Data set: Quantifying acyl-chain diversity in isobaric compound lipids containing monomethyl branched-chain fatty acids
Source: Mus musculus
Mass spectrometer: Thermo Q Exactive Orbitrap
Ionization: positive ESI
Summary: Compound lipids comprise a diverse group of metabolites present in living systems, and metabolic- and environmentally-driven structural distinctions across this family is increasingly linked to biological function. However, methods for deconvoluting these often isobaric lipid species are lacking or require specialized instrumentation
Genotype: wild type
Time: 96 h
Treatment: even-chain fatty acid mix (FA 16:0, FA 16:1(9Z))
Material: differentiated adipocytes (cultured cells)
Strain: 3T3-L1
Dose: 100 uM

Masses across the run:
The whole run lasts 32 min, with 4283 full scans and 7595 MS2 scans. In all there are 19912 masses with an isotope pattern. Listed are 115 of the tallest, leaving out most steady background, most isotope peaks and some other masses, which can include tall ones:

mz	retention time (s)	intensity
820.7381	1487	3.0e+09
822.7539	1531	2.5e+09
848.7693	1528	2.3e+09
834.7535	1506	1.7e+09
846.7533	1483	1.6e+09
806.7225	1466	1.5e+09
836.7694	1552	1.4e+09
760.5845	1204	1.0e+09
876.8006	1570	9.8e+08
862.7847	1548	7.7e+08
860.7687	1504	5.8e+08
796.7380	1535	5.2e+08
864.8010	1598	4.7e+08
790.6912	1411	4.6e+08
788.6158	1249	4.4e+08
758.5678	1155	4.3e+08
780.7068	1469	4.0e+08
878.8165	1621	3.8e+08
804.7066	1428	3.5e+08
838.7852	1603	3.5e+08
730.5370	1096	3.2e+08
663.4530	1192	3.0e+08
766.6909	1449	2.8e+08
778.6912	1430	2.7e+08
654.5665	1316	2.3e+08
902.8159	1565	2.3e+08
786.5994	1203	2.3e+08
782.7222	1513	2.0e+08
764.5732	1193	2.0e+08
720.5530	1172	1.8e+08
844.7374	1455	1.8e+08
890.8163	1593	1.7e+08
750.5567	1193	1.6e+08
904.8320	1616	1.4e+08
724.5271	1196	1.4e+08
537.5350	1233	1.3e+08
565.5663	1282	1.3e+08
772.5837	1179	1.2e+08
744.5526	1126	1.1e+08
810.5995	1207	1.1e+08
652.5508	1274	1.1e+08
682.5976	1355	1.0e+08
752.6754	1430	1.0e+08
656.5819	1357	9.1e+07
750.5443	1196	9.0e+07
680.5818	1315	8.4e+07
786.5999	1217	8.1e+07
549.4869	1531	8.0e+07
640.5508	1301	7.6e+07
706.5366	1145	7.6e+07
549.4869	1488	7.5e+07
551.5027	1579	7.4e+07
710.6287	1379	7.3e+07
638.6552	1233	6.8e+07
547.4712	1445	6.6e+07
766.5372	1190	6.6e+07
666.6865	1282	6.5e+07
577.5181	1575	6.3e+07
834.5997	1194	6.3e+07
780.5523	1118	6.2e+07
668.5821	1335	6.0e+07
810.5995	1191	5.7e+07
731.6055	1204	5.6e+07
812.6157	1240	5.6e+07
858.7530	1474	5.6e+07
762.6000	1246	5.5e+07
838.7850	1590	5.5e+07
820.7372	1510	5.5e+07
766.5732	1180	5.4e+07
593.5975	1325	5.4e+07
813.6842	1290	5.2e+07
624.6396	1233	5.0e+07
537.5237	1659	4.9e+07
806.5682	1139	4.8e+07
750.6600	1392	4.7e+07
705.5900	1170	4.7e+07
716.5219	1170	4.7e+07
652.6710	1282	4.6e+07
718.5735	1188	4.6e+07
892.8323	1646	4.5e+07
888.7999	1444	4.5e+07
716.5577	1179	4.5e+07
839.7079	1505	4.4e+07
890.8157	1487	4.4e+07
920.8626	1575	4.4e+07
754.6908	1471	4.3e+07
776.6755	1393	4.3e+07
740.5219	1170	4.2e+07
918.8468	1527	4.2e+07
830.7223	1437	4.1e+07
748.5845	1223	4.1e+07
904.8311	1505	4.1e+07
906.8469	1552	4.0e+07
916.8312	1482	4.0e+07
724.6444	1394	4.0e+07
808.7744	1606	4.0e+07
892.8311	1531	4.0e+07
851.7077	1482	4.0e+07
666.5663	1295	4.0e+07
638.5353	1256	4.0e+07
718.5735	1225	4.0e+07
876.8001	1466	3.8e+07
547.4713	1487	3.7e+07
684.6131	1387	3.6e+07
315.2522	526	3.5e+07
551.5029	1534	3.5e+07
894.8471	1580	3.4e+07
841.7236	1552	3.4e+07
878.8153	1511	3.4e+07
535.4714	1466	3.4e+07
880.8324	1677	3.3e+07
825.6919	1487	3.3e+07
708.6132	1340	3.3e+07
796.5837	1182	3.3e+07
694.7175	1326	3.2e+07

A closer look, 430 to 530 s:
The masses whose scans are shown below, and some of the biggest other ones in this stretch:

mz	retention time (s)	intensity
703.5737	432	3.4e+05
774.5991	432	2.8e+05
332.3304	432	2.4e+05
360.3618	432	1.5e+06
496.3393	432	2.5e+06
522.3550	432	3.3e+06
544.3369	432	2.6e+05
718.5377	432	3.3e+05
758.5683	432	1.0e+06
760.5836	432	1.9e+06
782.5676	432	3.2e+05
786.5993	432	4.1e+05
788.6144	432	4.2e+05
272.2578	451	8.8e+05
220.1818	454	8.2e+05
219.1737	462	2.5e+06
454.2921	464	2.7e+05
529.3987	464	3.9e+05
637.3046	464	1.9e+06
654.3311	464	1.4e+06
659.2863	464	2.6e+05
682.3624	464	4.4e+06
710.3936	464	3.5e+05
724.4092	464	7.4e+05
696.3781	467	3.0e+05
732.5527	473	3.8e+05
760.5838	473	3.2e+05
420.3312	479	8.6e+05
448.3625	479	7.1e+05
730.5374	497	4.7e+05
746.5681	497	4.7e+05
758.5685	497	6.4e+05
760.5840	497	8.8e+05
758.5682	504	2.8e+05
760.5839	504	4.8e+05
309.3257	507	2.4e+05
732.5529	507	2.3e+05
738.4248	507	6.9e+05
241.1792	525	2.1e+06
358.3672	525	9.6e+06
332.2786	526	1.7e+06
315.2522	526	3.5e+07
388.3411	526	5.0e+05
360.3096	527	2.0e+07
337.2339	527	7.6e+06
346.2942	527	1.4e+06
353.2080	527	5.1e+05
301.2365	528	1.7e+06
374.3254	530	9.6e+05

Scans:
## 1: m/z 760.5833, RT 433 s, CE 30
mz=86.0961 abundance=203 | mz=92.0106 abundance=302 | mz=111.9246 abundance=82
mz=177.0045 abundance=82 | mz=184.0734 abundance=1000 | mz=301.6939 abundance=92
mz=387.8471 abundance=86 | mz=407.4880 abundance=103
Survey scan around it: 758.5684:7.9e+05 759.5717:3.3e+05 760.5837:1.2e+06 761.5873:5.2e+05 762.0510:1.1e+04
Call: [M+H]+ of PC 34:1, C42H82NO8P (rule-based lipid annotation).
Peak assignments:
- 184.0734: C5H15NO4P+
- 86.0961: C5H12N+

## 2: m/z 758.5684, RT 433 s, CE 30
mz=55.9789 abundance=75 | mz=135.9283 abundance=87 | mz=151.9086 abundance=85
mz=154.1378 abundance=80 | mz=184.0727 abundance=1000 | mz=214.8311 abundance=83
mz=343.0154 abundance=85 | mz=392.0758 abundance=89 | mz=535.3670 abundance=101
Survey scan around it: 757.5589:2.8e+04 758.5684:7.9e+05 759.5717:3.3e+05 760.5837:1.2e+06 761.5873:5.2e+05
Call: phosphatidylcholine; PC 34:2; C42H80NO8P; [M+H]+.
Peak assignments:
- 184.0727: C5H15NO4P+

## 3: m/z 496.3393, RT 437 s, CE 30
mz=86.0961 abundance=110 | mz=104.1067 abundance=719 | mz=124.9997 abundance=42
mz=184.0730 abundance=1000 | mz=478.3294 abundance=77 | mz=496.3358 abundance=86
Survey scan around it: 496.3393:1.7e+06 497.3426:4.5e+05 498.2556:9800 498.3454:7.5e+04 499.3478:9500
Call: LPC 16:0, C24H50NO7P, [M+H]+; lysophosphatidylcholine by its class-specific fragments.
Peak assignments:
- 496.3358: C24H51NO7P+ precursor
- 478.3294: C24H49NO6P+ (H2O lost)
- 184.0730: C5H15NO4P+
- 124.9997: C2H6O4P+
- 104.1067: C5H14NO+
- 86.0961: C5H12N+

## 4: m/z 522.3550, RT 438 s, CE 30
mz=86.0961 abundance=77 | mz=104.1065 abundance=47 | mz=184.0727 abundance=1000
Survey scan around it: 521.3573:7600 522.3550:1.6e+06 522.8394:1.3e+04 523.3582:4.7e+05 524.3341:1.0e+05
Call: Level 3: LPC 18:1 | C26H52NO7P | [M+H]+.
Peak assignments:
- 184.0727: C5H15NO4P+
- 104.1065: C5H14NO+
- 86.0961: C5H12N+

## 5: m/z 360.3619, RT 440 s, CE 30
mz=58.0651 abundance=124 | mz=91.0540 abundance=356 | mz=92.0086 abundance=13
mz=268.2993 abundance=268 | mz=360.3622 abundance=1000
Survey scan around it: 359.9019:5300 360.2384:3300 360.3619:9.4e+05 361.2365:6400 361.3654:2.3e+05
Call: [M]+ of C25H46N: Cetalkonium, CCCCCCCCCCCCCCCC[N+](C)(C)Cc1ccccc1, or an isomer much like it. Class: Benzene and substituted derivatives.
Peak assignments:
- 360.3622: C25H46N+ precursor
- 268.2993: C18H38N+ (C7H8 lost)
- 91.0540: C7H7+
- 58.0651: C3H8N+

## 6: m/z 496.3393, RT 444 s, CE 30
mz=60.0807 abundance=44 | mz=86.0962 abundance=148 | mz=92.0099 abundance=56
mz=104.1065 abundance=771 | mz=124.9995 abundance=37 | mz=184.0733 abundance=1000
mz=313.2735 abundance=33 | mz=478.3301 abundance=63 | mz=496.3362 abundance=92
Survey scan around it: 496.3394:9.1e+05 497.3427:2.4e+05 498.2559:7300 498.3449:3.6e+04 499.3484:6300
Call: [M+H]+ of LPC 16:0, C24H50NO7P (rule-based lipid annotation). The spectrum gives chain length, not branching or attachment site.
Peak assignments:
- 496.3362: C24H51NO7P+ precursor
- 184.0733: C5H15NO4P+
- 104.1065: C5H14NO+
- 86.0962: C5H12N+
- 60.0807: C3H10N+

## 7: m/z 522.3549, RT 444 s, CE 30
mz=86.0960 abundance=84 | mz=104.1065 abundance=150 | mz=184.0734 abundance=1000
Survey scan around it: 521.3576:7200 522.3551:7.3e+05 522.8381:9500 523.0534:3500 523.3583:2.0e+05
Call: Level 3: LPC 18:1 | C26H52NO7P | [M+H]+. Double-bond position and branching are not determined.
Peak assignments:
- 184.0734: C5H15NO4P+
- 104.1065: C5H14NO+
- 86.0960: C5H12N+

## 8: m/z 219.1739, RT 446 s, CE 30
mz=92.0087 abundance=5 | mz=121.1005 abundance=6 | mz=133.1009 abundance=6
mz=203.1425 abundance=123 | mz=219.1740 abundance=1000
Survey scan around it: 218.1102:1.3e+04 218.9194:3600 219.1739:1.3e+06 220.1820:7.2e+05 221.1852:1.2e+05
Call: Ion formula C15H23O+; adduct and structure open.
Peak assignments:
- 219.1740: C15H23O+ precursor
- 203.1425: C14H19O+ (CH4 lost)
- 133.1009: C10H13+ (C5H10O lost)
- 121.1005: C9H13+ (C6H10O lost)
Structure candidates for C15H22O [M+H]+, most likely first:
- 14% CC=CC1CC=C2C(CCC(C)C2C=O)C1
- 8% C=C(C)C1C2CC(C)(C2=O)C2CCC(C)C12
- 7% C=C(C)C1(CCC=C=O)CCC(C)=CC1C
- 71% something else

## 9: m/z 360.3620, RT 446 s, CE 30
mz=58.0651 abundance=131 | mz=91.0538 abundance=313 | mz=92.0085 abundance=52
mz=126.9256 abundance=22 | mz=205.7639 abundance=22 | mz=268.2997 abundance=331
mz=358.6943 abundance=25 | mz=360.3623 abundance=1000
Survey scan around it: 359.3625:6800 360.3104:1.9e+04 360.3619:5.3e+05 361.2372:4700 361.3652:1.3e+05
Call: Ion formula C25H46N+; adduct and structure open. Class: Benzene and substituted derivatives.
Peak assignments:
- 360.3623: C25H46N+ precursor
- 268.2997: C18H38N+ (C7H8 lost)
- 91.0538: C7H7+
- 58.0651: C3H8N+

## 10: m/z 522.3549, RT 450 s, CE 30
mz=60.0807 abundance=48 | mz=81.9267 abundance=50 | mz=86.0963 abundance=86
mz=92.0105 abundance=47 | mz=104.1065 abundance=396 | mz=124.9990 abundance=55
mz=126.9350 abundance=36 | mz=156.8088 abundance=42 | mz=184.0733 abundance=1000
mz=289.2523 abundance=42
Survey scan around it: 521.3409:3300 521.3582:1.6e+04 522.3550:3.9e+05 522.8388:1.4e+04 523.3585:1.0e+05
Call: Fragments are those of a lysophosphatidylcholine. Mass fits LPC 18:1, C26H52NO7P, as [M+H]+. The chain is known only by its carbons and double bonds.
Peak assignments:
- 184.0733: C5H15NO4P+
- 124.9990: C2H6O4P+
- 104.1065: C5H14NO+
- 86.0963: C5H12N+
- 60.0807: C3H10N+

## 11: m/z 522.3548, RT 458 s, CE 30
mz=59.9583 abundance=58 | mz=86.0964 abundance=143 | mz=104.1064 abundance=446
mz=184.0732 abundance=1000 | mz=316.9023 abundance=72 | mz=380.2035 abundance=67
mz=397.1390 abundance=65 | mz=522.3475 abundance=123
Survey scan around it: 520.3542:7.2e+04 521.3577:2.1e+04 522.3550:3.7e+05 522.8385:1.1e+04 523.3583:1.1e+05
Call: LPC 18:1, C26H52NO7P, [M+H]+; lysophosphatidylcholine by its class-specific fragments. The chain is known only by its carbons and double bonds.
Peak assignments:
- 184.0732: C5H15NO4P+
- 104.1064: C5H14NO+
- 86.0964: C5H12N+

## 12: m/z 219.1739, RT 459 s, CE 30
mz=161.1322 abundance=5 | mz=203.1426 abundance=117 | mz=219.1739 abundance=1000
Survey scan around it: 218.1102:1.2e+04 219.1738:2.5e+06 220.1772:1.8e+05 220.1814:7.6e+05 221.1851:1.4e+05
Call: Ion formula C15H23O+; adduct and structure open.
Peak assignments:
- 219.1739: C15H23O+ precursor
- 203.1426: C14H19O+ (CH4 lost)
- 161.1322: C12H17+ (C3H6O lost)

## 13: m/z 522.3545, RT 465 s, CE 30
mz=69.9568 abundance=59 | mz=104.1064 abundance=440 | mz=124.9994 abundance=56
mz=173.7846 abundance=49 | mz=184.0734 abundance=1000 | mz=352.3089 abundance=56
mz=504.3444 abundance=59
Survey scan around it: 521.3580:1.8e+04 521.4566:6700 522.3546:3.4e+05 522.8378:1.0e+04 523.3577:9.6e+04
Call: Lipid: LPC 18:1 (C26H52NO7P, [M+H]+). The chain is known only by its carbons and double bonds.
Peak assignments:
- 504.3444: C26H51NO6P+ (H2O lost)
- 184.0734: C5H15NO4P+
- 124.9994: C2H6O4P+
- 104.1064: C5H14NO+

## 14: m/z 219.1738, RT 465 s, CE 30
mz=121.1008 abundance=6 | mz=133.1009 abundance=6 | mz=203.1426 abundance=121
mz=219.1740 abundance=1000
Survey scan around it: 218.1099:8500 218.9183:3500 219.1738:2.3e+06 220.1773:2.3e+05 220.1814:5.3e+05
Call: Ion formula C15H23O+; adduct and structure open.
Peak assignments:
- 219.1740: C15H23O+ precursor
- 203.1426: C14H19O+ (CH4 lost)
- 133.1009: C10H13+ (C5H10O lost)
- 121.1008: C9H13+ (C6H10O lost)
Structure candidates for C15H22O [M+H]+, most likely first:
- 9% 1-(3-methylbuta-1,3-dien-2-yloxy)adamantane, C=C(C)C(=C)OC12CC3CC(CC(C3)C1)C2
- 7% 2,2,3,4,5,6,7-heptamethyl-4H-1-benzofuran, CC1=C2OC(C)(C)C(C)=C2C(C)C(C)=C1C
- 6% CC=CC1CC=C2C(CCC(C)C2C=O)C1
- 78% something else

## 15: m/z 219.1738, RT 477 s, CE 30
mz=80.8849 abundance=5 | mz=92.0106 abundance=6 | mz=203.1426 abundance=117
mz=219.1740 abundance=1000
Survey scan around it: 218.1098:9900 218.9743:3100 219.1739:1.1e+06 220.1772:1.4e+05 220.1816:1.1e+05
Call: Ion formula C15H23O+; adduct and structure open.
Peak assignments:
- 219.1740: C15H23O+ precursor
- 203.1426: C14H19O+ (CH4 lost)

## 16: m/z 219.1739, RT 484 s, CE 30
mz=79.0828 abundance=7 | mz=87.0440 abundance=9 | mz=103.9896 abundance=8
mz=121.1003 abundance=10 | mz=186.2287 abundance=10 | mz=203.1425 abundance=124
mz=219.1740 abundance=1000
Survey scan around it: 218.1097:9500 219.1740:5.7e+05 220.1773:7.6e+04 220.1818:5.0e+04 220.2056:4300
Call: Ion formula C15H23O+; adduct and structure open.
Peak assignments:
- 219.1740: C15H23O+ precursor
- 203.1425: C14H19O+ (CH4 lost)
- 121.1003: C9H13+ (C6H10O lost)
Structure candidates for C15H22O [M+H]+, most likely first:
- 27% CC=CC1CC=C2C(CCC(C)C2C=O)C1
- 5% C=C(C)C1(CCC=C=O)CCC(C)=CC1C
- 68% something else

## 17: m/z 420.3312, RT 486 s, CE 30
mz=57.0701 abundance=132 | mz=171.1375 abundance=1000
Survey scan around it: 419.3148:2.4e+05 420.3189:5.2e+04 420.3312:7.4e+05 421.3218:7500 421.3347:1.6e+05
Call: Likely formula C22H42O6 ([M+NH4]+, ion C22H46NO6+).
Peak assignments:
- 171.1375: C10H19O2+
- 57.0701: C4H9+
Structure candidates for C22H42O6 [M+NH4]+, most likely first:
- 45% Triethylene glycol bis(2-ethylhexanoate), CCCCC(CC)C(=O)OCCOCCOCCOC(=O)C(CC)CCCC
- 55% something else

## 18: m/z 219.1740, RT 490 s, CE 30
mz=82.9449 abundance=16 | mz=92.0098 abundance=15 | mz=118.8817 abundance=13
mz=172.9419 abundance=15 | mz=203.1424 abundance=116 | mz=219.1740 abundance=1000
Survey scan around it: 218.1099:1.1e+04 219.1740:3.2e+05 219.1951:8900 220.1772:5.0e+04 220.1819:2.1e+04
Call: Ion formula C15H23O+; adduct and structure open.
Peak assignments:
- 219.1740: C15H23O+ precursor
- 203.1424: C14H19O+ (CH4 lost)

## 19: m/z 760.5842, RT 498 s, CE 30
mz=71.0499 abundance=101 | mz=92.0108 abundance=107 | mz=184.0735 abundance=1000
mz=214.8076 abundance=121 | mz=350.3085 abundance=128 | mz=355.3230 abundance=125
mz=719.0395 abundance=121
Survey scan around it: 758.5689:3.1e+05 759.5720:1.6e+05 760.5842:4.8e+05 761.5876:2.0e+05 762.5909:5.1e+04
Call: Fragments are those of a phosphatidylcholine. Mass fits PC 34:1, C42H82NO8P, as [M+H]+. Sum composition; the individual chains are not resolved.
Peak assignments:
- 355.3230: C25H41N+•
- 184.0735: C5H15NO4P+
- 71.0499: C4H7O+

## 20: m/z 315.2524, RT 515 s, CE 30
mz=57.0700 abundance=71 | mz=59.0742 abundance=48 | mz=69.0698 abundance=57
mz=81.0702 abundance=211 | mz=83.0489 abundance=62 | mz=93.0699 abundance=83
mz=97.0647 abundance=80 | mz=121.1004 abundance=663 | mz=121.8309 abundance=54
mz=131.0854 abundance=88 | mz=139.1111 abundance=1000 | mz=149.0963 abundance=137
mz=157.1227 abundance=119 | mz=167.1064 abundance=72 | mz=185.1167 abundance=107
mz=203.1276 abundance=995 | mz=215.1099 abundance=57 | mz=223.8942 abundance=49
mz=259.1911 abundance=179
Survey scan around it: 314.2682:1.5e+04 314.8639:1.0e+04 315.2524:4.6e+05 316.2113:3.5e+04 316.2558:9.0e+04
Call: Neutral formula C18H34O4 ([M+H]+); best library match Dibutyl sebacate, SMILES C(CCCCCCC(=O)OCCCC)CC(=O)OCCCC. Class: Lipids and lipid-like molecules / Fatty Acyls.
Peak assignments:
- 203.1276: C10H19O4+ (C8H16 lost)
- 185.1167: C10H17O3+ (C8H18O lost)
- 167.1064: C10H15O2+
- 157.1227: C9H17O2+ from *CCCCC(=O)OCCCC
- 149.0963: C10H13O+
- 139.1111: C9H15O+ (C9H20O3 lost)
- 131.0854: C10H11+
- 121.1004: C9H13+
- 97.0647: C6H9O+
- 93.0699: C7H9+
- 83.0489: C5H7O+
- 81.0702: C6H9+
- 69.0698: C5H9+
- 57.0700: C4H9+ from *CCCC

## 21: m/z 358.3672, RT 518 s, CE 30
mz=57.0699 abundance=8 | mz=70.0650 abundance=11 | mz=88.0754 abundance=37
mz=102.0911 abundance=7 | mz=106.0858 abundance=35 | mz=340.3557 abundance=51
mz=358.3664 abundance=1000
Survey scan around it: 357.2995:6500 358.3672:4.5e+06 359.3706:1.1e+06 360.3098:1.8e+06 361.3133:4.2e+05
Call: Ion formula C22H48NO2+; adduct and structure open.
Peak assignments:
- 358.3664: C22H48NO2+ precursor
- 340.3557: C22H46NO+ (H2O lost)
- 57.0699: C4H9+

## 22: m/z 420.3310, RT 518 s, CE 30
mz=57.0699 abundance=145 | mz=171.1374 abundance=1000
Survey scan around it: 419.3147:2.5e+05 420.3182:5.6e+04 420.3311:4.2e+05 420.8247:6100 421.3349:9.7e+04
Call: Likely formula C22H42O6 ([M+NH4]+, ion C22H46NO6+).
Peak assignments:
- 171.1374: C10H19O2+
- 57.0699: C4H9+
Structure candidates for C22H42O6 [M+NH4]+, most likely first:
- 45% Triethylene glycol bis(2-ethylhexanoate), CCCCC(CC)C(=O)OCCOCCOCCOC(=O)C(CC)CCCC
- 55% something else

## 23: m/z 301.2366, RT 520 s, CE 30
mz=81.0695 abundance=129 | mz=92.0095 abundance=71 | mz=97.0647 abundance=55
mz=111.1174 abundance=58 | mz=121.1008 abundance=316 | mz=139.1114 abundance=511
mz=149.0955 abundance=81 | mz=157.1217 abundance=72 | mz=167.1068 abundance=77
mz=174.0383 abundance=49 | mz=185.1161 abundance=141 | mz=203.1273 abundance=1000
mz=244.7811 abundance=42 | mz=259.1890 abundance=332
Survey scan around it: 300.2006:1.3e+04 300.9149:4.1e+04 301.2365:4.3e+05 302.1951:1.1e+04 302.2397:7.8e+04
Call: Likely formula C17H32O4 ([M+H]+, ion C17H33O4+).
Peak assignments:
- 259.1890: C14H27O4+ (C3H6 lost)
- 203.1273: C10H19O4+ (C7H14 lost)
- 185.1161: C10H17O3+ (C7H16O lost)
- 157.1217: C9H17O2+ (C8H16O2 lost)
- 149.0955: C10H13O+
- 139.1114: C9H15O+ (C8H18O3 lost)
- 121.1008: C9H13+
- 111.1174: C8H15+ (C9H18O4 lost)
- 97.0647: C6H9O+
- 81.0695: C6H9+
Structure candidates for C17H32O4 [M+H]+, most likely first:
- 23% 10-O-butyl 1-O-propyl decanedioate, CCCCOC(=O)CCCCCCCCC(=O)OCCC
- 3% 10-O-(2-methylpropyl) 1-O-propyl decanedioate, CCCOC(=O)CCCCCCCCC(=O)OCC(C)C
- 74% something else

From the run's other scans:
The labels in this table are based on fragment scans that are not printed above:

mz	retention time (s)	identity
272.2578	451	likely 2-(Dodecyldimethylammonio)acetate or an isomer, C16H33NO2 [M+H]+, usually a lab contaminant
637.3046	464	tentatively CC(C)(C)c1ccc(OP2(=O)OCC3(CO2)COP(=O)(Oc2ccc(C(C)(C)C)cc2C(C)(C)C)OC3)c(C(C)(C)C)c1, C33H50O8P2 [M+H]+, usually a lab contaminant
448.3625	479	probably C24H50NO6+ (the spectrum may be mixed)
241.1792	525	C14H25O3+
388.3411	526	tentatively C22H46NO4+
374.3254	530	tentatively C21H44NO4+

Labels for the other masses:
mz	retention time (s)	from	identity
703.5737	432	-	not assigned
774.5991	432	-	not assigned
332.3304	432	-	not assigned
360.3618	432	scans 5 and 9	Cetalkonium or an isomer, C25H46N [M]+, usually a lab contaminant
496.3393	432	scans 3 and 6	LPC 16:0, C24H50NO7P [M+H]+
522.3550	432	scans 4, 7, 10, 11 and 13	LPC 18:1, C26H52NO7P [M+H]+
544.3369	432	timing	probably [M+Na]+ of the molecule that gives 522.3550 (LPC 18:1)
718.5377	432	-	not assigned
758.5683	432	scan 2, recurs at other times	PC 34:2, C42H80NO8P [M+H]+ (perhaps background, or a peak's tail)
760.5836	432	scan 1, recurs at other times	PC 34:1, C42H82NO8P [M+H]+ (perhaps background, or a peak's tail)
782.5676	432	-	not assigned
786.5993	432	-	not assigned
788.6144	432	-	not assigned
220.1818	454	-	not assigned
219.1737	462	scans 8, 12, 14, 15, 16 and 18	C15H23O+
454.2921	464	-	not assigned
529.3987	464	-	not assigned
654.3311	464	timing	probably [M+NH4]+ of the molecule that gives 637.3046 (C33H50O8P2), usually a lab contaminant
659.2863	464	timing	probably [M+Na]+ of the molecule that gives 637.3046 (C33H50O8P2), usually a lab contaminant
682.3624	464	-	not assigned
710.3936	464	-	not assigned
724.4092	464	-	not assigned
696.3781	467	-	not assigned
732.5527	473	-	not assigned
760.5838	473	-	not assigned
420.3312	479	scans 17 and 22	probably C22H42O6 [M+NH4]+
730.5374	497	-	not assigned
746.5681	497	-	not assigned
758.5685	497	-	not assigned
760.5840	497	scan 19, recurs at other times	PC 34:1, C42H82NO8P [M+H]+ (perhaps background, or a peak's tail)
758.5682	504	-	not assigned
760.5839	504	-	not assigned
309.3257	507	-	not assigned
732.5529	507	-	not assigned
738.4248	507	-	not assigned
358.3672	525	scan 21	C22H48NO2+
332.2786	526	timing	probably [M+NH4]+ of the molecule that gives 315.2522 (putatively Dibutyl sebacate), usually a lab contaminant
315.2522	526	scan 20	putatively Dibutyl sebacate, C18H34O4 [M+H]+, usually a lab contaminant
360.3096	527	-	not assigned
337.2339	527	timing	probably [M+Na]+ of the molecule that gives 315.2522 (putatively Dibutyl sebacate), usually a lab contaminant
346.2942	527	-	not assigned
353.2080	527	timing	probably [M+K]+ of the molecule that gives 315.2522 (putatively Dibutyl sebacate), usually a lab contaminant
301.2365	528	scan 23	probably C17H32O4 [M+H]+

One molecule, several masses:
- At 432 s, 2 masses probably come from one molecule, LPC 18:1 (C26H52NO7P): 522.3550 [M+H]+ and 544.3369 [M+Na]+.
- At 464 s, 3 masses probably come from one molecule, tentatively CC(C)(C)c1ccc(OP2(=O)OCC3(CO2)COP(=O)(Oc2ccc(C(C)(C)C)cc2C(C)(C)C)OC3)c(C(C)(C)C)c1 (C33H50O8P2), usually a lab contaminant: 637.3046 [M+H]+, 659.2863 [M+Na]+ and 654.3311 [M+NH4]+.
- At 526 s, 4 masses probably come from one molecule, putatively Dibutyl sebacate (C18H34O4), usually a lab contaminant: 315.2522 [M+H]+, 337.2339 [M+Na]+, 332.2786 [M+NH4]+ and 353.2080 [M+K]+.